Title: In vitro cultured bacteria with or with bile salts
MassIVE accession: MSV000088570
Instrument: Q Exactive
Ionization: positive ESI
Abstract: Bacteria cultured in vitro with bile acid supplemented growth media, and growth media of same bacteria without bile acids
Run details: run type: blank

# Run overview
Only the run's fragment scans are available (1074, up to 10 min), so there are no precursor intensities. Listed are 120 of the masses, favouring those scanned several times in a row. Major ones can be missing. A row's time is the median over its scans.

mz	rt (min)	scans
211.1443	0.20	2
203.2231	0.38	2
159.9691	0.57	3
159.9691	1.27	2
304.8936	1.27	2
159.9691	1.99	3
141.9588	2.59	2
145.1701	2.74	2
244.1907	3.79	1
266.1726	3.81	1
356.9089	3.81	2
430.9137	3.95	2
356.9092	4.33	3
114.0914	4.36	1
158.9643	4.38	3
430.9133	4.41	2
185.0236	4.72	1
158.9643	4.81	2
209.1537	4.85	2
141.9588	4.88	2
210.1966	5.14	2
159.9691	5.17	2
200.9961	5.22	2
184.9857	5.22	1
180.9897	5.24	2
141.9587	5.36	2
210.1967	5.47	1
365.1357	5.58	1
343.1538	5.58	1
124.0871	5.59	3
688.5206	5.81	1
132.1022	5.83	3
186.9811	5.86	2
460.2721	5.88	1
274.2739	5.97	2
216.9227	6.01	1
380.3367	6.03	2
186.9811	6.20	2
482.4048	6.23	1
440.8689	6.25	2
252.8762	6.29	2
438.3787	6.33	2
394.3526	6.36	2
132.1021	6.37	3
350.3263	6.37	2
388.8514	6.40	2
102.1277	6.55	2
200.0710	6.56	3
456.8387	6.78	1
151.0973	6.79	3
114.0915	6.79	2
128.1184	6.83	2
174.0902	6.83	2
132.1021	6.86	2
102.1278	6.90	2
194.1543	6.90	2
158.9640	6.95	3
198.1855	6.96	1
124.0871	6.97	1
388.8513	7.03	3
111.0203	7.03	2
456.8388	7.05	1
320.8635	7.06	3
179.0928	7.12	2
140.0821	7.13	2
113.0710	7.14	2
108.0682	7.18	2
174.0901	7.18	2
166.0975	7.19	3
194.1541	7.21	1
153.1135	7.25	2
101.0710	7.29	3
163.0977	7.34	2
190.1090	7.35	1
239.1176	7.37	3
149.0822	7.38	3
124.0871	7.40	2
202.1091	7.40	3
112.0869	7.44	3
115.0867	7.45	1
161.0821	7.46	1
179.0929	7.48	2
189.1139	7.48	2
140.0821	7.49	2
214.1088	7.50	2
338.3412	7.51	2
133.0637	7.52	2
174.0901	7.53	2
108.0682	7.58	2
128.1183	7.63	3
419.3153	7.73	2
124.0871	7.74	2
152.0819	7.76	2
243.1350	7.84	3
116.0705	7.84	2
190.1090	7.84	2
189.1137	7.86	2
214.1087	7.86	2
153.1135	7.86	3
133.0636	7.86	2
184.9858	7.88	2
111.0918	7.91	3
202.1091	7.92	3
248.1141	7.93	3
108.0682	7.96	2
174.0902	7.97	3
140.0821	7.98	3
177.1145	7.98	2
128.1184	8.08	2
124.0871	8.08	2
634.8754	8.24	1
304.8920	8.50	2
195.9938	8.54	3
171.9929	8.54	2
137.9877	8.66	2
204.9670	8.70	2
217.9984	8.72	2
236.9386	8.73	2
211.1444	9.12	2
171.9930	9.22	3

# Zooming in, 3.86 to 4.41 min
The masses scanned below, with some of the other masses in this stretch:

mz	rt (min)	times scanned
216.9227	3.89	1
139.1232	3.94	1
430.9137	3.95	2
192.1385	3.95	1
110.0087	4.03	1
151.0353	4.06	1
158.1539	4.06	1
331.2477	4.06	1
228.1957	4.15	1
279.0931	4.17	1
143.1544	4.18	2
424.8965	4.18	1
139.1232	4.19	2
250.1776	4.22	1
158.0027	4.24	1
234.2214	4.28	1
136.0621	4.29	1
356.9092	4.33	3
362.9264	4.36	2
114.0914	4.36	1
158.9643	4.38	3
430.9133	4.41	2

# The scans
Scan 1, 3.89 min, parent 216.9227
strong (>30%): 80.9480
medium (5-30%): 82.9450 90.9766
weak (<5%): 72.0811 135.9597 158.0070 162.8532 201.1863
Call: Reads as salt cluster ion (C2O2ClF3Na3+).

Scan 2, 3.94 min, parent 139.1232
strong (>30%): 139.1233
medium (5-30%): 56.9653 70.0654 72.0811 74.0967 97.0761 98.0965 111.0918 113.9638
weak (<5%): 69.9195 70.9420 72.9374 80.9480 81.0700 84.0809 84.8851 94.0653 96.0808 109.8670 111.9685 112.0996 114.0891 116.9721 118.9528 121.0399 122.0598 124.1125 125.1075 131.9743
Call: Tentative composition C8H15N2+. Possibly formed in the source.
Peak assignments:
  m/z 139.1233 C8H15N2+ precursor
  m/z 125.1075 C7H13N2+ loss of CH2
  m/z 111.0918 C6H11N2+ loss of C2H4
  m/z 98.0965 C6H12N+ loss of C2H3N
  m/z 97.0761 C5H9N2+ loss of C3H6
  m/z 96.0808 C6H10N+ loss of C2H5N
  m/z 94.0653 C6H8N+ loss of C2H7N
  m/z 84.0809 C5H10N+ loss of C3H5N
  m/z 81.0700 C6H9+ loss of C2H6N2
  m/z 74.0967 C4H12N+ loss of C4H3N
  m/z 72.0811 C4H10N+ loss of C4H5N
  m/z 70.0654 C4H8N+ loss of C4H7N

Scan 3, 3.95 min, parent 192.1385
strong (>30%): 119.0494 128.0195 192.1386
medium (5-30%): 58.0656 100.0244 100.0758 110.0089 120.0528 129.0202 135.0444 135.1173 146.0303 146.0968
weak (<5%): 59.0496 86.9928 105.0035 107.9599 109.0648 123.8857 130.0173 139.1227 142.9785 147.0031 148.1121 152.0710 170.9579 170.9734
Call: Ion formula C12H18NO+; adduct and structure open.

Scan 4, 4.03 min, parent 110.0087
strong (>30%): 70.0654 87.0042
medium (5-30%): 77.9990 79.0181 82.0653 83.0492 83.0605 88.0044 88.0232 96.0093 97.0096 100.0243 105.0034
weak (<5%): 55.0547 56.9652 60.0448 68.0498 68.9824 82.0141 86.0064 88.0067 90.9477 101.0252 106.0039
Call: Reads as magnesium adduct ion (MgC3H4NO2+).

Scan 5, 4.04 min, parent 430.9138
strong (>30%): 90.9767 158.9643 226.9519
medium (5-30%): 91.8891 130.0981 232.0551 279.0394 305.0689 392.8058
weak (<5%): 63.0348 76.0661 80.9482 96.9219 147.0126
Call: Reads as salt cluster ion.

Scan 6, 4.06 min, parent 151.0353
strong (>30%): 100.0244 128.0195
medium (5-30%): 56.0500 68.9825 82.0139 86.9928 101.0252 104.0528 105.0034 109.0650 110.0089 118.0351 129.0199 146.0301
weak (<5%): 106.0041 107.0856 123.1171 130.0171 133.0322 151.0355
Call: Reads as magnesium adduct ion (MgC5H7N2O2+).

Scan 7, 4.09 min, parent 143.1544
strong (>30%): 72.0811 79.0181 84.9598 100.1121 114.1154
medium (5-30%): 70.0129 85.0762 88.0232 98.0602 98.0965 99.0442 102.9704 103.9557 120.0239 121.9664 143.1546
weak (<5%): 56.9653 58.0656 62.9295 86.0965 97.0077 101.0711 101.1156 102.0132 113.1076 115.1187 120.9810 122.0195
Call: Likely formula C8H18N2 ([M+H]+, ion C8H19N2+).
Peak assignments:
  m/z 143.1546 C8H19N2+ precursor
  m/z 100.1121 C6H14N+ loss of C2H5N
  m/z 98.0965 C6H12N+ loss of C2H7N
  m/z 85.0762 C4H9N2+ loss of C4H10
  m/z 72.0811 C4H10N+ loss of C4H9N

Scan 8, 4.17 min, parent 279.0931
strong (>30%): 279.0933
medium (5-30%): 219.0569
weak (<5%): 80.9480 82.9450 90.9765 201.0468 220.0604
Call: Tentative composition C18H16OP+.

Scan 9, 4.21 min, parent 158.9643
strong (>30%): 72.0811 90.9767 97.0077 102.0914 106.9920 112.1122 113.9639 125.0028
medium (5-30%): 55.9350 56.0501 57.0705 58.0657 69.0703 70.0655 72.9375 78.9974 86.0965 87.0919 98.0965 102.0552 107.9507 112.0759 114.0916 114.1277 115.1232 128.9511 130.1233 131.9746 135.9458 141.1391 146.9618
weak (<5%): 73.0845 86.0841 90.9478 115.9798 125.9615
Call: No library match. No formula scored well. Neutral losses: HPO3 to 78.9974.

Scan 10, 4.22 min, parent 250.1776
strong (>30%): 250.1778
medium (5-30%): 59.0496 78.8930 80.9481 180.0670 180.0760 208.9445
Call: Ion formula C13H25NNaO2+; adduct and structure open. Another ion of the same compound would help confirm this.

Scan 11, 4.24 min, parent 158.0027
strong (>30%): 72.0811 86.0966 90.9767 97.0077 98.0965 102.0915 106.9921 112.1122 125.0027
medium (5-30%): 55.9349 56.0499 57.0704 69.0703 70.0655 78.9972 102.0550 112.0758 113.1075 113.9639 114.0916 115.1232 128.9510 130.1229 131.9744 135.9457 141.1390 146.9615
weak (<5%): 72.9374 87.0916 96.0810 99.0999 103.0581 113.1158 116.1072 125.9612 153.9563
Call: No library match. No formula scored well.

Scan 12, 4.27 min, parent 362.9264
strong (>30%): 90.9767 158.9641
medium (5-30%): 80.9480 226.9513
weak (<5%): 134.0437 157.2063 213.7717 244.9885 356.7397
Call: Reads as salt cluster ion.

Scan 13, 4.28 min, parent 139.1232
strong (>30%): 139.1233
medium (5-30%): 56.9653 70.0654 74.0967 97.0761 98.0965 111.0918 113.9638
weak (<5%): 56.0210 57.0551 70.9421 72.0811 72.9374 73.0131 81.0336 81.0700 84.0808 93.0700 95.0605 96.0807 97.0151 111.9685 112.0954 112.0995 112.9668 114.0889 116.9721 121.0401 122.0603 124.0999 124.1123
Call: Tentative composition C8H15N2+. The call may need more than this one scan.
Peak assignments:
  m/z 139.1233 C8H15N2+ precursor
  m/z 111.0918 C6H11N2+ loss of C2H4
  m/z 98.0965 C6H12N+ loss of C2H3N
  m/z 97.0761 C5H9N2+ loss of C3H6
  m/z 96.0807 C6H10N+ loss of C2H5N
  m/z 95.0605 C5H7N2+ loss of C3H8
  m/z 93.0700 C7H9+ loss of CH6N2
  m/z 84.0808 C5H10N+ loss of C3H5N
  m/z 81.0700 C6H9+ loss of C2H6N2
  m/z 74.0967 C4H12N+ loss of C4H3N
  m/z 72.0811 C4H10N+ loss of C4H5N
  m/z 70.0654 C4H8N+ loss of C4H7N

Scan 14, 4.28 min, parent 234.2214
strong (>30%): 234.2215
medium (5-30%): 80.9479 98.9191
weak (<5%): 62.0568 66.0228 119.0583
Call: Tentative composition C16H28N+.

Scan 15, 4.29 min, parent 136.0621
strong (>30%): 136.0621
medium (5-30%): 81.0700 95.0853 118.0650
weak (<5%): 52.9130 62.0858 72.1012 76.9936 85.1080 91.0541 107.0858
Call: Tentative composition C5H6N5+. A better scan would help confirm this.

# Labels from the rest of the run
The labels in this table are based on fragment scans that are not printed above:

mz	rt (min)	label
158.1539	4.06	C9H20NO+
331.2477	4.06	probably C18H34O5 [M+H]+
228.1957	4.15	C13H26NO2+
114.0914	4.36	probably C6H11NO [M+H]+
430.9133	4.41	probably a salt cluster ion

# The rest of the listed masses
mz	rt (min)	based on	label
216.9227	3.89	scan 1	probably a salt cluster ion
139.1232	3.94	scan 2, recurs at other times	tentatively C8H15N2+ (perhaps background, or a peak's tail)
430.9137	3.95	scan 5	probably a salt cluster ion
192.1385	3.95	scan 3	probably C12H18NO+
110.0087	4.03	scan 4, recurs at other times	probably a magnesium adduct ion (perhaps background, or a peak's tail)
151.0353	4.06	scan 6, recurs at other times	probably a magnesium adduct ion (perhaps background, or a peak's tail)
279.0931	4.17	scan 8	tentatively C18H16OP+
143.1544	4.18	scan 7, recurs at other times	probably C8H18N2 [M+H]+ (perhaps background, or a peak's tail)
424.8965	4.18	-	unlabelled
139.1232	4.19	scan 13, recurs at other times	tentatively C8H15N2+ (perhaps background, or a peak's tail)
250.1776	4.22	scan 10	probably C13H25NNaO2+
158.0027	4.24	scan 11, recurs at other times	unlabelled (perhaps background, or a peak's tail)
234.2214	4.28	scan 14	tentatively C16H28N+
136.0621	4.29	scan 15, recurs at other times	tentatively C5H6N5+ (perhaps background, or a peak's tail)
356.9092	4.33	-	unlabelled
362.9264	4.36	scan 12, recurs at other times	probably a salt cluster ion (perhaps background, or a peak's tail)
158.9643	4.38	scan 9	unlabelled